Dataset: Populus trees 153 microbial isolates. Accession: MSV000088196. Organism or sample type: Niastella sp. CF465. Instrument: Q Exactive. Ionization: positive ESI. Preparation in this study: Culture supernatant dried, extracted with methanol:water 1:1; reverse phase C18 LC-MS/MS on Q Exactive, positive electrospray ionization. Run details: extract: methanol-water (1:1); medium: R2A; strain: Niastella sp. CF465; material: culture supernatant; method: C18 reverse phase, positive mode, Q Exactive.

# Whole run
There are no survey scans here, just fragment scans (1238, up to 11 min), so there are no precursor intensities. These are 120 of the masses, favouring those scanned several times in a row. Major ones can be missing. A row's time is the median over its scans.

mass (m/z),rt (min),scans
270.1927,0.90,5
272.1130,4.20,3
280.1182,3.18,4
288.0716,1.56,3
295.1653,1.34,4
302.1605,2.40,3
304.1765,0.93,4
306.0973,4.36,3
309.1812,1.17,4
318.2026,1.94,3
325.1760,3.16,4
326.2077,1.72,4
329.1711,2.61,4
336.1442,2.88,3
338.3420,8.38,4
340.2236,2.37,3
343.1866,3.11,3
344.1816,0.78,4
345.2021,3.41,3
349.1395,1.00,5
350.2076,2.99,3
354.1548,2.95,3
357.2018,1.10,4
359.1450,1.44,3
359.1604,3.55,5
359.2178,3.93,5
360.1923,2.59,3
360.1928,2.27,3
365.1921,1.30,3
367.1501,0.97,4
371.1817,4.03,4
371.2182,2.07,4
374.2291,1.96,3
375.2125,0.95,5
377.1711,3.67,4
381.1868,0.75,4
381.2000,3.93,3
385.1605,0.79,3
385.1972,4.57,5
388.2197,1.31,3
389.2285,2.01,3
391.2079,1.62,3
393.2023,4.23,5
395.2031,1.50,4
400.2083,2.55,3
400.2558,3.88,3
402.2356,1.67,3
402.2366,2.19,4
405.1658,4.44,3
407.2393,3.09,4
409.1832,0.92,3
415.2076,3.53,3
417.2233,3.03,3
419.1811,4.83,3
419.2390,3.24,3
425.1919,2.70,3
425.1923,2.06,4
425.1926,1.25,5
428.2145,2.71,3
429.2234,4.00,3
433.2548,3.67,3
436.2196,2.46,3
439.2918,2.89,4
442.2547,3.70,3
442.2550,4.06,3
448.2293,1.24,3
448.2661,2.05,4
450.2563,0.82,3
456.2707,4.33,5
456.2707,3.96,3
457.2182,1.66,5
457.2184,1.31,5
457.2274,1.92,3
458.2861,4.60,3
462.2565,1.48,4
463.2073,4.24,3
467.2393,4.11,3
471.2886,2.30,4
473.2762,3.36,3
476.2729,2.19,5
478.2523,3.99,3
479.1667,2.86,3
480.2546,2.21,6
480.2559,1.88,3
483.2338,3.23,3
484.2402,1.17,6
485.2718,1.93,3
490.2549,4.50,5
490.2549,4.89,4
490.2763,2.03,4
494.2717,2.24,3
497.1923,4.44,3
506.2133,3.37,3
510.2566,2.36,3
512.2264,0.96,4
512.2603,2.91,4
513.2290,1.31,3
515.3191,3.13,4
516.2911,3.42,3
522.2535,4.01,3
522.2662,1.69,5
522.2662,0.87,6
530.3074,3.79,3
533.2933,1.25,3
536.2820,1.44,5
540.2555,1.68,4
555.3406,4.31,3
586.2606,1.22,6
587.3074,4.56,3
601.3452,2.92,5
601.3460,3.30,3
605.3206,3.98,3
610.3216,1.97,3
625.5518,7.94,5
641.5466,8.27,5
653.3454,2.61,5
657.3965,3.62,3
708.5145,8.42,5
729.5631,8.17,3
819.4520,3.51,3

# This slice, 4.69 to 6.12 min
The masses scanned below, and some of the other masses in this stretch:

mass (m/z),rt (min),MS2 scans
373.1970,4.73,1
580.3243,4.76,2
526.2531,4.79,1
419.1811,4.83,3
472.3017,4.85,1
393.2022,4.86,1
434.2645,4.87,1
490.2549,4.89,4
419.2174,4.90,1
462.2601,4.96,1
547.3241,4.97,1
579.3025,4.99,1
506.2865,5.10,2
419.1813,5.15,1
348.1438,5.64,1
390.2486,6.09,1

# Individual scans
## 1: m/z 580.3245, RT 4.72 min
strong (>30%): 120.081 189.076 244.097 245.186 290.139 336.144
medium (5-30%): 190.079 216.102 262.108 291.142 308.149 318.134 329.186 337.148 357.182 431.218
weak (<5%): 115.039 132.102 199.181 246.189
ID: Formula candidates: C29H46N3O9+ 0.13. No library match.

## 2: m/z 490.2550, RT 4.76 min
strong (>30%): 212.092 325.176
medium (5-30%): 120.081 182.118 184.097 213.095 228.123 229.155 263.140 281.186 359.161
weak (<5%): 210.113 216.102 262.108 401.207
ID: C25H36N3O7+; most likely C25H35N3O7 as [M+H]+. No structure assigned. Confidence 0.89.
Annotated peaks: m/z 401.207 C22H29N2O5+ (C3H7NO2 lost); m/z 359.161 C19H23N2O5+; m/z 325.176 C16H25N2O5+; m/z 281.186 C15H25N2O3+; m/z 263.140 C14H19N2O3+; m/z 262.108 C14H16NO4+; m/z 229.155 C11H21N2O3+; m/z 228.123 C11H18NO4+; m/z 216.102 C13H14NO2+; m/z 212.092 C10H14NO4+; m/z 210.113 C11H16NO3+; m/z 184.097 C9H14NO3+; m/z 182.118 C10H16NO2+

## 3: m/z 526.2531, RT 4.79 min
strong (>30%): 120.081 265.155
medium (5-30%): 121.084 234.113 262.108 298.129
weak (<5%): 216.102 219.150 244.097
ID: C28H36N3O7+; most likely C28H35N3O7 as [M+H]+. No structure assigned. Confidence 0.79. Likely class: Carboxylic acids and derivatives.
Annotated peaks: m/z 298.129 C14H20NO6+; m/z 265.155 C14H21N2O3+; m/z 262.108 C14H16NO4+; m/z 244.097 C14H14NO3+; m/z 234.113 C13H16NO3+; m/z 219.150 C13H19N2O+; m/z 216.102 C13H14NO2+
Candidates for C28H35N3O7 [M+H]+, with the chance of each: CC(C)C(NC(=O)C(Cc1ccccc1)NC(=O)C(Cc1ccccc1)NC(=O)CCCC(=O)O)C(=O)O (in silico), p=0.10; something else, p=0.90

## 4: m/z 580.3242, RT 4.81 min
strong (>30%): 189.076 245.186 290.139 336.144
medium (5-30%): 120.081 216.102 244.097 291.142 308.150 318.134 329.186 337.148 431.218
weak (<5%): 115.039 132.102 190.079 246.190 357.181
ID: Formula candidates: C29H46N3O9+ 0.21. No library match.

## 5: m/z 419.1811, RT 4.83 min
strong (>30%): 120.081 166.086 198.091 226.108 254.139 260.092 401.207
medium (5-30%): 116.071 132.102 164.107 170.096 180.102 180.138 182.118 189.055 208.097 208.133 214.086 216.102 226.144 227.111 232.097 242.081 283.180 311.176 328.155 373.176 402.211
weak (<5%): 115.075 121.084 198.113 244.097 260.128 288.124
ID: C21H27N2O7+; most likely C21H26N2O7 as [M+H]+. No structure assigned. Confidence 0.82.
Annotated peaks: m/z 373.176 C20H25N2O5+ (CH2O2 lost); m/z 328.155 C19H22NO4+ (C2H5NO3 lost); m/z 311.176 C19H23N2O2+; m/z 288.124 C16H18NO4+; m/z 283.180 C18H23N2O+; m/z 260.128 C15H18NO3+; m/z 260.092 C14H14NO4+; m/z 254.139 C13H20NO4+; m/z 244.097 C14H14NO3+; m/z 242.081 C14H12NO3+; m/z 232.097 C13H14NO3+; m/z 226.144 C12H20NO3+; m/z 226.108 C11H16NO4+; m/z 216.102 C13H14NO2+; m/z 214.086 C13H12NO2+; m/z 208.133 C12H18NO2+; m/z 208.097 C11H14NO3+; m/z 198.113 C10H16NO3+; m/z 198.091 C13H12NO+; m/z 189.055 C11H9O3+; m/z 182.118 C10H16NO2+; m/z 180.138 C11H18NO+; m/z 180.102 C10H14NO2+; m/z 170.096 C12H12N+; m/z 166.086 C9H12NO2+; m/z 164.107 C10H14NO+; m/z 132.102 C6H14NO2+; m/z 116.071 C5H10NO2+; m/z 115.075 C6H11O2+

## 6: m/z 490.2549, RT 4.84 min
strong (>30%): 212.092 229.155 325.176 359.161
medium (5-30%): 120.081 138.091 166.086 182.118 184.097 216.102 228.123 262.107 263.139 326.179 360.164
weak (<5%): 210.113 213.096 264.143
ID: C25H36N3O7+; most likely C25H35N3O7 as [M+H]+. No structure assigned. Confidence 0.88.
Annotated peaks: m/z 359.161 C19H23N2O5+; m/z 325.176 C16H25N2O5+; m/z 263.139 C14H19N2O3+; m/z 262.107 C14H16NO4+; m/z 229.155 C11H21N2O3+; m/z 228.123 C11H18NO4+; m/z 216.102 C13H14NO2+; m/z 212.092 C10H14NO4+; m/z 210.113 C11H16NO3+; m/z 184.097 C9H14NO3+; m/z 182.118 C10H16NO2+; m/z 166.086 C9H12NO2+; m/z 138.091 C8H12NO+

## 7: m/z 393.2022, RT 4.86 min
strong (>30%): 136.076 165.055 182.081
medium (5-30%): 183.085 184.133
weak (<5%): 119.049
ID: C20H29N2O6+; most likely C20H28N2O6 as [M+H]+. No structure assigned. Confidence 0.89.
Annotated peaks: m/z 184.133 C10H18NO2+; m/z 182.081 C9H12NO3+; m/z 165.055 C9H9O3+; m/z 136.076 C8H10NO+; m/z 119.049 C8H7O+

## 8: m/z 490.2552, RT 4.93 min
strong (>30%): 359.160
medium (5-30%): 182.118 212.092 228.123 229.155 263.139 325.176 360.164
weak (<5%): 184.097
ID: C25H36N3O7+; most likely C25H35N3O7 as [M+H]+. No structure assigned. Confidence 0.89.
Annotated peaks: m/z 359.160 C19H23N2O5+; m/z 325.176 C16H25N2O5+; m/z 263.139 C14H19N2O3+; m/z 229.155 C11H21N2O3+; m/z 228.123 C11H18NO4+; m/z 212.092 C10H14NO4+; m/z 184.097 C9H14NO3+; m/z 182.118 C10H16NO2+

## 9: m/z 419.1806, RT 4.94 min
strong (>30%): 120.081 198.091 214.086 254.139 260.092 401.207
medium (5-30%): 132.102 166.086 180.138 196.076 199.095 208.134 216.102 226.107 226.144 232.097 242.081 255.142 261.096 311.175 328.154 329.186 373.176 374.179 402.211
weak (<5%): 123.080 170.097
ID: C21H27N2O7+; most likely C21H26N2O7 as [M+H]+. No structure assigned. Confidence 0.87.
Annotated peaks: m/z 373.176 C20H25N2O5+ (CH2O2 lost); m/z 329.186 C19H25N2O3+ (C2H2O4 lost); m/z 328.154 C19H22NO4+ (C2H5NO3 lost); m/z 311.175 C19H23N2O2+; m/z 260.092 C14H14NO4+; m/z 254.139 C13H20NO4+; m/z 242.081 C14H12NO3+; m/z 232.097 C13H14NO3+; m/z 226.144 C12H20NO3+; m/z 226.107 C11H16NO4+; m/z 216.102 C13H14NO2+; m/z 214.086 C13H12NO2+; m/z 208.134 C12H18NO2+; m/z 198.091 C13H12NO+; m/z 196.076 C13H10NO+; m/z 180.138 C11H18NO+; m/z 170.097 C12H12N+; m/z 166.086 C9H12NO2+; m/z 132.102 C6H14NO2+; m/z 123.080 C8H11O+

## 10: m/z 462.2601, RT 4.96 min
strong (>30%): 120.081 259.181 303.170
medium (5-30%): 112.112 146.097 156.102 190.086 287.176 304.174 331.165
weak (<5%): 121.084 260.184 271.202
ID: C24H36N3O6+; most likely C24H35N3O6 as [M+H]+. No structure assigned. Confidence 0.87.
Annotated peaks: m/z 331.165 C18H23N2O4+; m/z 303.170 C17H23N2O3+; m/z 287.176 C17H23N2O2+; m/z 271.202 C14H27N2O3+; m/z 259.181 C16H23N2O+; m/z 190.086 C11H12NO2+; m/z 156.102 C8H14NO2+; m/z 146.097 C10H12N+; m/z 112.112 C7H14N+

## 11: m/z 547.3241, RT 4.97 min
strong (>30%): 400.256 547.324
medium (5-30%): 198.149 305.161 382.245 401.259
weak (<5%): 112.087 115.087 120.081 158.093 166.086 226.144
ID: C27H43N6O6+; most likely C27H42N6O6 as [M+H]+. No structure assigned. Confidence 0.80.
Annotated peaks: m/z 547.324 precursor; m/z 400.256 C18H34N5O5+; m/z 382.245 C18H32N5O4+; m/z 305.161 C15H21N4O3+; m/z 226.144 C12H20NO3+; m/z 198.149 C11H20NO2+; m/z 166.086 C9H12NO2+; m/z 158.093 C6H12N3O2+; m/z 115.087 C5H11N2O+; m/z 112.087 C5H10N3+

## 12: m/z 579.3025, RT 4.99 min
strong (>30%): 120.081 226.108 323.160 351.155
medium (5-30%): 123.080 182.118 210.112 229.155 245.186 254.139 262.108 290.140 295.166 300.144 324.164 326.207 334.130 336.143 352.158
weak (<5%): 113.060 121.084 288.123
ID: C28H43N4O9+; most likely C28H42N4O9 as [M+H]+. No structure assigned. Confidence 0.76.
Annotated peaks: m/z 351.155 C17H23N2O6+; m/z 326.207 C16H28N3O4+; m/z 323.160 C16H23N2O5+; m/z 300.144 C14H22NO6+; m/z 295.166 C15H23N2O4+; m/z 290.140 C16H20NO4+; m/z 288.123 C16H18NO4+; m/z 262.108 C14H16NO4+; m/z 254.139 C13H20NO4+; m/z 245.186 C12H25N2O3+; m/z 229.155 C11H21N2O3+; m/z 226.108 C11H16NO4+; m/z 210.112 C11H16NO3+; m/z 182.118 C10H16NO2+; m/z 123.080 C8H11O+; m/z 113.060 C6H9O2+

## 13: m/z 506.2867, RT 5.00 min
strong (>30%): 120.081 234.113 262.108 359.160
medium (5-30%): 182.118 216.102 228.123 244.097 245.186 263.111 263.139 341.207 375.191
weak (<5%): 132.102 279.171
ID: C26H40N3O7+; most likely C26H39N3O7 as [M+H]+. No structure assigned. Confidence 0.89.
Annotated peaks: m/z 375.191 C20H27N2O5+; m/z 359.160 C19H23N2O5+; m/z 341.207 C17H29N2O5+; m/z 279.171 C15H23N2O3+; m/z 263.139 C14H19N2O3+; m/z 262.108 C14H16NO4+; m/z 245.186 C12H25N2O3+; m/z 244.097 C14H14NO3+; m/z 234.113 C13H16NO3+; m/z 228.123 C11H18NO4+; m/z 216.102 C13H14NO2+; m/z 182.118 C10H16NO2+; m/z 132.102 C6H14NO2+

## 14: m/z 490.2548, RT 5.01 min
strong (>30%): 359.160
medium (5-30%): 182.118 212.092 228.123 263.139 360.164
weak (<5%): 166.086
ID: C25H36N3O7+; most likely C25H35N3O7 as [M+H]+. No structure assigned. Confidence 0.89.
Annotated peaks: m/z 359.160 C19H23N2O5+; m/z 263.139 C14H19N2O3+; m/z 228.123 C11H18NO4+; m/z 212.092 C10H14NO4+; m/z 182.118 C10H16NO2+; m/z 166.086 C9H12NO2+

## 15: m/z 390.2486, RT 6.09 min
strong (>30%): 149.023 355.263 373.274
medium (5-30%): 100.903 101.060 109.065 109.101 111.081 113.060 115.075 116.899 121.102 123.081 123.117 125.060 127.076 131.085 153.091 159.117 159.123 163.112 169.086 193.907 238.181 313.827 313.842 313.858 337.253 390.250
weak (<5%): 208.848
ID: Tentative composition C19H36NO7+. This scan alone may not settle the call. Much of the strong signal is not assigned to this ion.

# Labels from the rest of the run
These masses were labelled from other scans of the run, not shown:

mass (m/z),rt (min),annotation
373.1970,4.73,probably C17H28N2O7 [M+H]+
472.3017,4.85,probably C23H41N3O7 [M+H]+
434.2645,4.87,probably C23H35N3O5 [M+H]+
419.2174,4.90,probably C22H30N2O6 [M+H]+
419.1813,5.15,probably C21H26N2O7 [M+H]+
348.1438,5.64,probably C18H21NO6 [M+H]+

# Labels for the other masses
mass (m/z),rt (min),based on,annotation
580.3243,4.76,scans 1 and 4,unassigned
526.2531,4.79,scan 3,probably C28H35N3O7 [M+H]+
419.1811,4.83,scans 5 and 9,probably C21H26N2O7 [M+H]+
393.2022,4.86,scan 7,probably C20H28N2O6 [M+H]+
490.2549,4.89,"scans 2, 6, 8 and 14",probably C25H35N3O7 [M+H]+
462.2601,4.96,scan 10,probably C24H35N3O6 [M+H]+
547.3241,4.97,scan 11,probably C27H42N6O6 [M+H]+
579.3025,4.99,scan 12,probably C28H42N4O9 [M+H]+
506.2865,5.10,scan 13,probably C26H39N3O7 [M+H]+
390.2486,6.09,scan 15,tentatively C19H36NO7+ (the spectrum may be mixed)